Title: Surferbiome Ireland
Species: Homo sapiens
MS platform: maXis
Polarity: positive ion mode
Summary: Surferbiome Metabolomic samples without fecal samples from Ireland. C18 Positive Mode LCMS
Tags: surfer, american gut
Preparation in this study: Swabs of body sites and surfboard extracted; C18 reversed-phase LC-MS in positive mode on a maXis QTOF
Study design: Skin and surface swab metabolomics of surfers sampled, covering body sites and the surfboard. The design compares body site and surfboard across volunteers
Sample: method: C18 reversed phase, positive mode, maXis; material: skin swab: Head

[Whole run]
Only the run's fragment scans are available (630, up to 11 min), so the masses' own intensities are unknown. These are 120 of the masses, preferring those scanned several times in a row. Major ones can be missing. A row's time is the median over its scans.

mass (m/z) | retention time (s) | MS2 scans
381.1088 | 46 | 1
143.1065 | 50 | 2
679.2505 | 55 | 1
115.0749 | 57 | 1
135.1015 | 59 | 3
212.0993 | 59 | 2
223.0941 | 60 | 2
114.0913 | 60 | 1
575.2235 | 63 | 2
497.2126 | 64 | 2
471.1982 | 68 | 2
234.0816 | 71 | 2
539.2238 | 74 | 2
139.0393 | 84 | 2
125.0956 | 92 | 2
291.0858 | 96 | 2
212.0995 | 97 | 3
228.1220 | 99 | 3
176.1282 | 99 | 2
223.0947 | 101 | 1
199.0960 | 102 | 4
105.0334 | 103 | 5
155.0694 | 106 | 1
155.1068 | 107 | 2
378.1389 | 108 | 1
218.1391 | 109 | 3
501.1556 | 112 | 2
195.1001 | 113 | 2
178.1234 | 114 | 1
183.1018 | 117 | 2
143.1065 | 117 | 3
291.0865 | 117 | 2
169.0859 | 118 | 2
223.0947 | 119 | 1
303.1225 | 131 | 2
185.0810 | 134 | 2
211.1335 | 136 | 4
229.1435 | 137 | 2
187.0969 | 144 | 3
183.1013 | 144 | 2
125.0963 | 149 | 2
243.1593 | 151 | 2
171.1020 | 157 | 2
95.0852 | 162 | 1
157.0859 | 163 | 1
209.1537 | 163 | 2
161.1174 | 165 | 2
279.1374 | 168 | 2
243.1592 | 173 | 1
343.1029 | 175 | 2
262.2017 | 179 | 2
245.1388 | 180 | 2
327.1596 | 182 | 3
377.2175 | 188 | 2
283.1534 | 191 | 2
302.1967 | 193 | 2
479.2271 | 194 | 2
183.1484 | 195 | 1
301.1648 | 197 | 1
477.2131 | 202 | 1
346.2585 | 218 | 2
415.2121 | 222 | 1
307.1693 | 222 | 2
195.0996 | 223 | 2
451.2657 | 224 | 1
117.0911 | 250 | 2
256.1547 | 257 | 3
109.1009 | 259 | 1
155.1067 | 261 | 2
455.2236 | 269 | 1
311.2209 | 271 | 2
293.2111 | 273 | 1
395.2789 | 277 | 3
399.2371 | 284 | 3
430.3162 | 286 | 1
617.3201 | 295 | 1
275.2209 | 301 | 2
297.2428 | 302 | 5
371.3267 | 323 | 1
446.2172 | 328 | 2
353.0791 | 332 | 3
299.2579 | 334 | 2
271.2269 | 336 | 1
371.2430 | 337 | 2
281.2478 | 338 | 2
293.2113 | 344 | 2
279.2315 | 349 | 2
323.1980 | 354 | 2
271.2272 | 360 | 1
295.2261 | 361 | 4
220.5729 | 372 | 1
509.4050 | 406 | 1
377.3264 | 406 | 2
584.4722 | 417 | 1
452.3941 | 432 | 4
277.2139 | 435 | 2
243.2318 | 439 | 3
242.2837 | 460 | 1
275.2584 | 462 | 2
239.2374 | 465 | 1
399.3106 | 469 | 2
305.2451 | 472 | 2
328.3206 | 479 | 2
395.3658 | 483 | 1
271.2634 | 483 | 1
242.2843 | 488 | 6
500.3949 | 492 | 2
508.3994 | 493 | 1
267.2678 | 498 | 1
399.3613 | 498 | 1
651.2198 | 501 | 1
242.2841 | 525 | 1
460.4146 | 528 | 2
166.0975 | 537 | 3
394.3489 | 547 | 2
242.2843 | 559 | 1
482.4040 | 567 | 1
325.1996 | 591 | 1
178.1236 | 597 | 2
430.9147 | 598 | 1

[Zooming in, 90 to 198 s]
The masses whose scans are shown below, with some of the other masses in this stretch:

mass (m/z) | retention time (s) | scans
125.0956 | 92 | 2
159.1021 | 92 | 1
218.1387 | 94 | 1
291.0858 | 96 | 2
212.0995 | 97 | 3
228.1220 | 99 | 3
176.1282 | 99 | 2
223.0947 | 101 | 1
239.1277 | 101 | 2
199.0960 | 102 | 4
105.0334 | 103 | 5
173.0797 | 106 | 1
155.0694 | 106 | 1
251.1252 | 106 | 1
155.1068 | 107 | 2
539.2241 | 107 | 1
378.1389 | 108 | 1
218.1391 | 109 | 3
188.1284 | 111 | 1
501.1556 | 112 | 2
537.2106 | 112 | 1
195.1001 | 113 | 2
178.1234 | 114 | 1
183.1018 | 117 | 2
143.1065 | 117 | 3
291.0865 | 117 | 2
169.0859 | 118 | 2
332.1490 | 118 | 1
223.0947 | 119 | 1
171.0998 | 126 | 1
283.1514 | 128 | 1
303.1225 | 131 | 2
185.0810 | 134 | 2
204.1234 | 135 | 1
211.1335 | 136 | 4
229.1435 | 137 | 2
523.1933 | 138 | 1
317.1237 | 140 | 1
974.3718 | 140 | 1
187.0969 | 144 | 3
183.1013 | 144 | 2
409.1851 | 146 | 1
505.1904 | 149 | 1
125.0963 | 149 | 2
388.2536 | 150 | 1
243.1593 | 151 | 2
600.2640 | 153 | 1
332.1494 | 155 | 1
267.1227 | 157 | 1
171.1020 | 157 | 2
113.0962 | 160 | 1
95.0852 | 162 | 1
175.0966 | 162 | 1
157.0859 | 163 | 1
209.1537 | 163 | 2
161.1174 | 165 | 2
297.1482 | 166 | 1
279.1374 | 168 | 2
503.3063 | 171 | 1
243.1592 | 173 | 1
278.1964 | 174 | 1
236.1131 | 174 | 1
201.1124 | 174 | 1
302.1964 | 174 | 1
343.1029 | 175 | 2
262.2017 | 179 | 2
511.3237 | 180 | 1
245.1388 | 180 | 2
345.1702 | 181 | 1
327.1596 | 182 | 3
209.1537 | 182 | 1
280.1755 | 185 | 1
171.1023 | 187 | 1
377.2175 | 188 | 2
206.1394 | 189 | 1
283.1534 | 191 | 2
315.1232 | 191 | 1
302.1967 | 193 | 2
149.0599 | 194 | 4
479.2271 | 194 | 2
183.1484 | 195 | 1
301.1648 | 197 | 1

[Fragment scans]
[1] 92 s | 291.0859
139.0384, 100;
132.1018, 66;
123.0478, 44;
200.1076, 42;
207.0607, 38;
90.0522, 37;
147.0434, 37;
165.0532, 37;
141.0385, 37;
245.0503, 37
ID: Tentative composition C15H15O6+. Much of the strong signal is not assigned to this ion.

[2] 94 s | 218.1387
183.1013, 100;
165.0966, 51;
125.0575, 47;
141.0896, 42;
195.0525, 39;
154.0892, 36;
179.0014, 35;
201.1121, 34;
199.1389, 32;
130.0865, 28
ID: Composition C10H20NO4+; not identified further. Much of the strong signal is not assigned to this ion.

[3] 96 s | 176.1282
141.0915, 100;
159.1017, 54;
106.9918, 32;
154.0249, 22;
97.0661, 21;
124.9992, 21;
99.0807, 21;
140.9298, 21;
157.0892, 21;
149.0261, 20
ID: Composition C8H18NO3+; not identified further.

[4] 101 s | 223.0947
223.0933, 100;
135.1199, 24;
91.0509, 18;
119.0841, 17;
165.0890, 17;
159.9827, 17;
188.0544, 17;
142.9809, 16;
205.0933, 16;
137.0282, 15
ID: C10H16NaO4+; most likely C10H16O4 as [M+Na]+. No structure assigned.

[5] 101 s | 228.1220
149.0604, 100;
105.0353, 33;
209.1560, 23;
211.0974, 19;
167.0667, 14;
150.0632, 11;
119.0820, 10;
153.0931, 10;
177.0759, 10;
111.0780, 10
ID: [M+NH4]+ of C11H14O4; best candidate, uncertain: 2-(2-Hydroxyethoxy)ethyl benzoate, O=C(OCCOCCO)c1ccccc1. A better scan would help confirm this.
Possible structures for C11H14O4 [M+NH4]+ (probability): 2-(2-Hydroxyethoxy)ethyl benzoate, O=C(OCCOCCO)c1ccccc1, p=0.67; not listed, p=0.33
Peaks: 149.0604: C9H9O2+; 211.0974: C11H15O4+ loss of NH3

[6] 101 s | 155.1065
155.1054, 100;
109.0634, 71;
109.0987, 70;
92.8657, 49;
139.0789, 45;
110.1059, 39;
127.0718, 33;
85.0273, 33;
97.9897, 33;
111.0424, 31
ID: Composition C9H15O2+; not identified further.

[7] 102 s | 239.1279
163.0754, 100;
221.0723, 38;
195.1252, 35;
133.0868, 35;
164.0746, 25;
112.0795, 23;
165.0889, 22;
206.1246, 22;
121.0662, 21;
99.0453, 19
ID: Tentative composition C13H19O4+. Much of the strong signal is not assigned to this ion.

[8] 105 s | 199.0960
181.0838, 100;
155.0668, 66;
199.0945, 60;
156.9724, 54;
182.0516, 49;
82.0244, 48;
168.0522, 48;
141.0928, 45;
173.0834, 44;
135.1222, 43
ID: Formula: undetermined. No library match.

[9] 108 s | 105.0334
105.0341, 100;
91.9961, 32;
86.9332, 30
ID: Tentative composition C7H5O+. A better scan would help confirm this.

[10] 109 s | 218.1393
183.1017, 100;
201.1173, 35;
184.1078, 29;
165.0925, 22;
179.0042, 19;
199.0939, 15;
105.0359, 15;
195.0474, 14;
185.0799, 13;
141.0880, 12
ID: Composition C10H20NO4+; not identified further.

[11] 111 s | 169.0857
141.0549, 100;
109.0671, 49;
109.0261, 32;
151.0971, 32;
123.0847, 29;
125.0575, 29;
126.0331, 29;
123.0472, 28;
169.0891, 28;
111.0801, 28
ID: C9H13O3+; most likely C9H12O3 as [M+H]+. No structure assigned. Much of the strong signal is not assigned to this ion.

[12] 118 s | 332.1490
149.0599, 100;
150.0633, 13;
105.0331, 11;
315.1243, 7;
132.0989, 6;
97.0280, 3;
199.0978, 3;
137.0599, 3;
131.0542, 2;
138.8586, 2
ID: Likely Diethylene glycol dibenzoate, O=C(OCCOCCOC(=O)c1ccccc1)c1ccccc1 or a close isomer (C18H18O5, [M+NH4]+).
Possible structures for C18H18O5 [M+NH4]+ (probability): Diethylene glycol dibenzoate, O=C(OCCOCCOC(=O)c1ccccc1)c1ccccc1, p=0.46; not listed, p=0.54
Peaks: 105.0331: C7H5O+; 149.0599: C9H9O2+; 315.1243: C18H19O5+ loss of NH3

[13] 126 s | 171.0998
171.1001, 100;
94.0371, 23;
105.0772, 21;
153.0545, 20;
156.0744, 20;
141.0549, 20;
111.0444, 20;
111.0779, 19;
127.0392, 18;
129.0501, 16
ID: Losses from the precursor: C2H4O2 to 111.0779. By mass alone: 111.0444 C6H7O2+. Formula: undetermined. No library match.

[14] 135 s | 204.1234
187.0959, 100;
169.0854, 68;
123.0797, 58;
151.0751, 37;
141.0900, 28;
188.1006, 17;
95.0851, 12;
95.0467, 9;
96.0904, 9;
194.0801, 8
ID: C9H18NO4+; most likely C9H14O4 as [M+NH4]+. No structure assigned.
Peaks: 95.0851: C7H11+; 123.0797: C8H11O+; 141.0900: C8H13O2+ loss of CH5NO2; 151.0751: C9H11O2+ loss of 2 H2O + NH3; 169.0854: C9H13O3+ loss of H2O + NH3; 187.0959: C9H15O4+ loss of NH3

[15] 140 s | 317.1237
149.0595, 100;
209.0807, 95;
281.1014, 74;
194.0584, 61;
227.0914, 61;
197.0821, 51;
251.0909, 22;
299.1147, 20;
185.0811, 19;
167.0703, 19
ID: Composition C14H21O8+; not identified further. Possibly formed in the source.
Peaks: 149.0595: C9H9O2+; 167.0703: C9H11O3+; 185.0811: C9H13O4+; 194.0584: C10H10O4+•; 209.0807: C11H13O4+; 227.0914: C11H15O5+ loss of C3H6O3; 251.0909: C13H15O5+; 281.1014: C14H17O6+ loss of 2 H2O

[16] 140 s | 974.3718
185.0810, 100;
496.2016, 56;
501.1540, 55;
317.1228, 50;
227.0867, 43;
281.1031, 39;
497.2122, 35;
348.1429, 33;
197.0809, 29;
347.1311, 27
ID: Likely Kelampayoside A, COc1cc(OC2OC(COC3OCC(O)(CO)C3O)C(O)C(O)C2O)cc(OC)c1OC or a close isomer (C20H30O13, [2M+NH4]+). This ion alone may not settle the call.
Peaks: 185.0810: C9H13O4+; 197.0809: C10H13O4+; 227.0867: C18H11+; 281.1031: C14H17O6+; 317.1228: C14H21O8+; 347.1311: C25H17NO+•; 348.1429: C18H22NO6+; 496.2016: C20H34NO13+; 497.2122: C35H29O3+; 501.1540: C29H25O8+

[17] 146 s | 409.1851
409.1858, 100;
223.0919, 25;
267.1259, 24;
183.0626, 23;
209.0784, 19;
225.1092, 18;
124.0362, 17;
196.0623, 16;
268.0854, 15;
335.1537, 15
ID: Tentative composition C19H30NaO8+. This ion alone may not settle the call.

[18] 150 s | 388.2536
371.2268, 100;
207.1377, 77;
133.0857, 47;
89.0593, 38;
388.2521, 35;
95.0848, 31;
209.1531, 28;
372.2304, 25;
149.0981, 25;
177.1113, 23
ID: Likely Octaethylene glycol, OCCOCCOCCOCCOCCOCCOCCOCCO (C16H34O9, [M+NH4]+). Likely class: Organooxygen compounds.
Possible structures for C16H34O9 [M+NH4]+ (probability): Octaethylene glycol, OCCOCCOCCOCCOCCOCCOCCOCCO, p=0.80; not listed, p=0.20
Peaks: 89.0593: C4H9O2+ (*CCOCCO); 95.0848: C7H11+; 133.0857: C6H13O3+ (*CCOCCOCCO); 177.1113: C8H17O4+ (*CCOCCOCCOCCO); 207.1377: C13H19O2+; 209.1531: C13H21O2+; 371.2268: C16H35O9+ loss of NH3; 388.2521: precursor

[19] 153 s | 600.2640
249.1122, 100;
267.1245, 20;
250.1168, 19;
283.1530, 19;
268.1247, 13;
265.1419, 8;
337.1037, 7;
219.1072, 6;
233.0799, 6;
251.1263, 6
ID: [M+NH4]+ of C28H38O13; a weak lead is Lyoniresinol 9'-glucoside, COc1cc(C2c3c(cc(OC)c(O)c3OC)CC(CO)C2COC2OC(CO)C(O)C(O)C2O)cc(OC)c1O or something close to it.
Peaks: 233.0799: C13H13O4+; 249.1122: C14H17O4+; 251.1263: C14H19O4+; 265.1419: C15H21O4+; 267.1245: C17H17NO2+•; 268.1247: C21H16+•; 283.1530: C15H23O5+

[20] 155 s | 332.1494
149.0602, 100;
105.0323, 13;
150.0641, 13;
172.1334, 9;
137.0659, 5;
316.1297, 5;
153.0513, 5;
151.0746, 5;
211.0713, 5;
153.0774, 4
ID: Tentative composition C18H22NO5+.
Peaks: 149.0602: C9H9O2+; 151.0746: C9H11O2+

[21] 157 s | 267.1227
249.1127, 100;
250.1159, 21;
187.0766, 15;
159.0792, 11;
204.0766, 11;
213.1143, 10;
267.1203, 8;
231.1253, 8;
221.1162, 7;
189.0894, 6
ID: C14H19O5+; most likely C14H18O5 as [M+H]+. No structure assigned. A better scan would help confirm this.
Peaks: 221.1162: C13H17O3+ loss of CH2O2; 249.1127: C14H17O4+ loss of H2O; 267.1203: precursor

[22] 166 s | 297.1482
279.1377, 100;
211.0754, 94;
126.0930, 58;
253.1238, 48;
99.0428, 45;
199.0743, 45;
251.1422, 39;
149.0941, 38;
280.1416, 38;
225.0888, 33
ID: Tentative composition C19H21O3+.

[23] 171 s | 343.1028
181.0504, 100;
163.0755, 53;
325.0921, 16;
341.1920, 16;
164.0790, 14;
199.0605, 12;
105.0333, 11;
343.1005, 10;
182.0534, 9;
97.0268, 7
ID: Composition C15H19O9+; not identified further.
Peaks: 105.0333: C7H5O+; 163.0755: C10H11O2+; 181.0504: C9H9O4+; 199.0605: C9H11O5+; 325.0921: C15H17O8+ loss of H2O; 343.1005: precursor

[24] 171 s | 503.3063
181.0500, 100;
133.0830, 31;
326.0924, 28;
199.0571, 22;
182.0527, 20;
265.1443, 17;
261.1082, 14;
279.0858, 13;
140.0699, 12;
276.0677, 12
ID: Composition C22H47O12+; not identified further. A better scan would help confirm this. Much of the strong signal is not assigned to this ion.

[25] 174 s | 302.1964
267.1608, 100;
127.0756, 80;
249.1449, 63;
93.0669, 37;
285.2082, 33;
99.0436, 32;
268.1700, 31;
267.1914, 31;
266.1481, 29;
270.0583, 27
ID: Tentative composition C15H28NO5+. Much of the strong signal is not assigned to this ion.

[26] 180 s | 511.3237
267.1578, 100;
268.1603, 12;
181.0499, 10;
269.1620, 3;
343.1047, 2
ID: Composition C26H48NaO8+; not identified further.
Peaks: 181.0499: C9H9O4+

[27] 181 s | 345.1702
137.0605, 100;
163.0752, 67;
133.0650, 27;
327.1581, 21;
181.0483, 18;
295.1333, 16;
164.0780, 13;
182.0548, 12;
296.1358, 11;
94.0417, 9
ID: Composition C20H25O5+; not identified further.
Peaks: 133.0650: C9H9O+; 137.0605: C8H9O2+; 163.0752: C10H11O2+; 295.1333: C19H19O3+; 327.1581: C20H23O4+ loss of H2O

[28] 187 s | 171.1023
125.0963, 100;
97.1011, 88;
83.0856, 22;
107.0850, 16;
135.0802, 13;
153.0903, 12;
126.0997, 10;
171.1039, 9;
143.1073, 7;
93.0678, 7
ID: Composition C9H15O3+; not identified further. Possibly formed in the source.
Peaks: 83.0856: C6H11+ loss of C3H4O3; 97.1011: C7H13+ loss of C2H2O3; 107.0850: C8H11+ loss of CH2O2 + H2O; 125.0963: C8H13O+ loss of CH2O2; 135.0802: C9H11O+ loss of 2 H2O; 143.1073: C8H15O2+ loss of CO; 153.0903: C9H13O2+ loss of H2O

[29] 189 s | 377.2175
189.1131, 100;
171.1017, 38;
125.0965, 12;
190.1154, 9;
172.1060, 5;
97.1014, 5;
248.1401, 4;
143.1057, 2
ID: Composition C18H33O8+; not identified further.
Peaks: 97.1014: C7H13+; 125.0965: C8H13O+; 171.1017: C9H15O3+; 189.1131: C9H17O4+

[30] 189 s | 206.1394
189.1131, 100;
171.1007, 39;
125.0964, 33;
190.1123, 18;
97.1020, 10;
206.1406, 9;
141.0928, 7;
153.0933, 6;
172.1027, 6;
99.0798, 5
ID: Likely Azelaic acid, O=C(O)CCCCCCCC(=O)O (C9H16O4, [M+NH4]+).
Possible structures for C9H16O4 [M+NH4]+ (probability): Azelaic acid, O=C(O)CCCCCCCC(=O)O, p=0.82; not listed, p=0.18
Peaks: 97.1020: C7H13+; 99.0798: C6H11O+; 125.0964: C8H13O+; 171.1007: C9H15O3+ loss of H2O + NH3; 189.1131: C9H17O4+ loss of NH3; 206.1406: precursor

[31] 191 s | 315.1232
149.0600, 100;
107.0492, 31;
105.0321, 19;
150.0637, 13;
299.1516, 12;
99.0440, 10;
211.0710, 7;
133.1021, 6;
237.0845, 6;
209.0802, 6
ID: C18H19O5+; most likely C18H18O5 as [M+H]+. No structure assigned.
Possible structures for C18H18O5 [M+H]+ (probability): Diethylene glycol dibenzoate, O=C(OCCOCCOC(=O)c1ccccc1)c1ccccc1, p=0.21; COc1ccc2c(c1)OC1c3cc(OC)c(OC)cc3OCC21, p=0.06; not listed, p=0.73
Peaks: 99.0440: C5H7O2+; 107.0492: C7H7O+; 133.1021: C10H13+; 149.0600: C9H9O2+; 209.0802: C11H13O4+

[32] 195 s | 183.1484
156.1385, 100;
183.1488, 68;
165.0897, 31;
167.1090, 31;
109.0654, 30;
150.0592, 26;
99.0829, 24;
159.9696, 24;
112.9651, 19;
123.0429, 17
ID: Tentative composition C10H19N2O+. The call may need more than this one scan. Much of the strong signal is not assigned to this ion.

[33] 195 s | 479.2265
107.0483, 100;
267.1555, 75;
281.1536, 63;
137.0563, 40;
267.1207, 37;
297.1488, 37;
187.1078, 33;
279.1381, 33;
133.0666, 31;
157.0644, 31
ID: Tentative composition C25H35O9+. A better scan would help confirm this. Much of the strong signal is not assigned to this ion.

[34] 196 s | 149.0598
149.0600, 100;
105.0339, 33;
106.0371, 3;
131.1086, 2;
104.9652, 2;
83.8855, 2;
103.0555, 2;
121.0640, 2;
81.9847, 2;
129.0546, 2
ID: C9H9O2+; most likely C9H8O2 as [M+H]+. No structure assigned.
Possible structures for C9H8O2 [M+H]+ (probability): Cinnamic acid, O=C(O)C=Cc1ccccc1, p=0.44; Vinyl benzoate, C=COC(=O)c1ccccc1, p=0.08; not listed, p=0.48
Peaks: 105.0339: C7H5O+ loss of C2H4O; 121.0640: C8H9O+ loss of CO; 149.0600: precursor

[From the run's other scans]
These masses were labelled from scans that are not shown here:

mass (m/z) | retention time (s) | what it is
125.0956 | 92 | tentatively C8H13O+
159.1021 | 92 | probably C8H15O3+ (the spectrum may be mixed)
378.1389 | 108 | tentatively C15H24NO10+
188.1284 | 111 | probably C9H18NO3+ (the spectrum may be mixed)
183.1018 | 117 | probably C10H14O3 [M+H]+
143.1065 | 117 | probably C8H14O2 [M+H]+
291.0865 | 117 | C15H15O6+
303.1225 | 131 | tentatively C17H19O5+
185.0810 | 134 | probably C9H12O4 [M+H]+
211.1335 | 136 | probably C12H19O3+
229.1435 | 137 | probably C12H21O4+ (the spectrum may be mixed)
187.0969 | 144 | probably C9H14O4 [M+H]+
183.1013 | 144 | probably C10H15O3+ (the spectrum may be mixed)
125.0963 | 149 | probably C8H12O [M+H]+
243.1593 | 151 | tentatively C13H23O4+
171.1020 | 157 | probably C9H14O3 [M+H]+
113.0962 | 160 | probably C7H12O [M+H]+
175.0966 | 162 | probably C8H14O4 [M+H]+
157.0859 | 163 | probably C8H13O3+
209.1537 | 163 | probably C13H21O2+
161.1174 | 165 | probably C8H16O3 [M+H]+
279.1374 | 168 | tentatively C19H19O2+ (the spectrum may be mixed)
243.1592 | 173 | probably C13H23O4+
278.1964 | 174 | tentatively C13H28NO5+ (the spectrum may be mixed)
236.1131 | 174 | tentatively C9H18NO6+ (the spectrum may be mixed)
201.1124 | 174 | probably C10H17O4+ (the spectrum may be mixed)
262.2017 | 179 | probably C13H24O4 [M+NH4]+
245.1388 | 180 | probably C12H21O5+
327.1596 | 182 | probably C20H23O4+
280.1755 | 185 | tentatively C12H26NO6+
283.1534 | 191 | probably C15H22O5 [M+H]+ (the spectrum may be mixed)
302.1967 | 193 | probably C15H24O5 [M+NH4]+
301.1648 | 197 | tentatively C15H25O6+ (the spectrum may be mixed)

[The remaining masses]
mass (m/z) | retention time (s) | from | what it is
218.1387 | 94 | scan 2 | probably C10H20NO4+ (the spectrum may be mixed)
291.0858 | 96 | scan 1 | tentatively C15H15O6+ (the spectrum may be mixed)
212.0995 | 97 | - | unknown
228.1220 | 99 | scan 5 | tentatively 2-(2-Hydroxyethoxy)ethyl benzoate, C11H14O4 [M+NH4]+, usually a lab contaminant
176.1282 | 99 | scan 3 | probably C8H18NO3+
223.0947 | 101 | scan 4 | probably C10H16O4 [M+Na]+
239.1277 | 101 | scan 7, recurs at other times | tentatively C13H19O4+ (the spectrum may be mixed) (perhaps background, or a peak's tail)
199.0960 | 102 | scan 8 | unknown
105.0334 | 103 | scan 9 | tentatively C7H5O+
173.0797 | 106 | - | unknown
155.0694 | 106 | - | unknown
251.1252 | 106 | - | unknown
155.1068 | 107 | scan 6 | probably C9H15O2+
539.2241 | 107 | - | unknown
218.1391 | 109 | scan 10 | probably C10H20NO4+
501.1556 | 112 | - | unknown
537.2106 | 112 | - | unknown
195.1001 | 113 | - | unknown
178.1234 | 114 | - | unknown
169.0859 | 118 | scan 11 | probably C9H12O3 [M+H]+ (the spectrum may be mixed)
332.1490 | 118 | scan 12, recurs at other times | likely Diethylene glycol dibenzoate or an isomer, C18H18O5 [M+NH4]+, usually a lab contaminant (perhaps background, or a peak's tail)
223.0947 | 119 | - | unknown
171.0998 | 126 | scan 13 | unknown
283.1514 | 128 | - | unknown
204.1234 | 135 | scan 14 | probably C9H14O4 [M+NH4]+
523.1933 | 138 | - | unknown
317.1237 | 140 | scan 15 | C14H21O8+
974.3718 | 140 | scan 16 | likely Kelampayoside A or an isomer, C20H30O13 [2M+NH4]+
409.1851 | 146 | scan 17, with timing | tentatively C19H30NaO8+, though it may just be [M+K]+ of the molecule that gives 388.2536 (likely Octaethylene glycol), usually a lab contaminant
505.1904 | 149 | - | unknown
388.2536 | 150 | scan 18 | likely Octaethylene glycol, C16H34O9 [M+NH4]+, usually a lab contaminant
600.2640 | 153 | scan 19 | tentatively Lyoniresinol 9'-glucoside or an isomer, C28H38O13 [M+NH4]+
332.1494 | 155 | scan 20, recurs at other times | tentatively C18H22NO5+ (perhaps background, or a peak's tail)
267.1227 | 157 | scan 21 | probably C14H18O5 [M+H]+
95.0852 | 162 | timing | probably [M+H-H2O]+ of the molecule that gives 113.0962 (C7H12O)
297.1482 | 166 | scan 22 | tentatively C19H21O3+
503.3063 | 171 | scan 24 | probably C22H47O12+ (the spectrum may be mixed)
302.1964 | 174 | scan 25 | tentatively C15H28NO5+ (the spectrum may be mixed)
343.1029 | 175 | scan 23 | C15H19O9+
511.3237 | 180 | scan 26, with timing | probably [2M+Na]+ of the molecule that gives 262.2017 (C13H24O4)
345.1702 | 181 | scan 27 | C20H25O5+
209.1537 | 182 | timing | probably [M+H-2H2O]+ of the molecule that gives 262.2017 (C13H24O4)
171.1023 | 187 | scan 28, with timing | probably [M+H-H2O]+ of the molecule that gives 206.1394 (likely Azelaic acid)
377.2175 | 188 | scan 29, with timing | probably [2M+H]+ of the molecule that gives 206.1394 (likely Azelaic acid)
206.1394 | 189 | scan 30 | likely Azelaic acid, C9H16O4 [M+NH4]+
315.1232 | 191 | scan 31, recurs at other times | probably C18H18O5 [M+H]+ (perhaps background, or a peak's tail)
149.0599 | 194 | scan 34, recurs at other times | probably C9H8O2 [M+H]+ (perhaps background, or a peak's tail)
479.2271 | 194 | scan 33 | tentatively C25H35O9+ (the spectrum may be mixed)
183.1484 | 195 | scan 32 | tentatively C10H19N2O+ (the spectrum may be mixed)

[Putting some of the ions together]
- At 160 s, 2 masses probably come from one molecule, C7H12O: 113.0962 [M+H]+ and 95.0852 [M+H-H2O]+.
- At 179 s, 3 masses probably come from one molecule, C13H24O4: 262.2017 [M+NH4]+, 209.1537 [M+H-2H2O]+ and 511.3237 [2M+Na]+.
- At 189 s, 3 masses probably come from one molecule, likely Azelaic acid (C9H16O4): 206.1394 [M+NH4]+, 171.1023 [M+H-H2O]+ and 377.2175 [2M+H]+.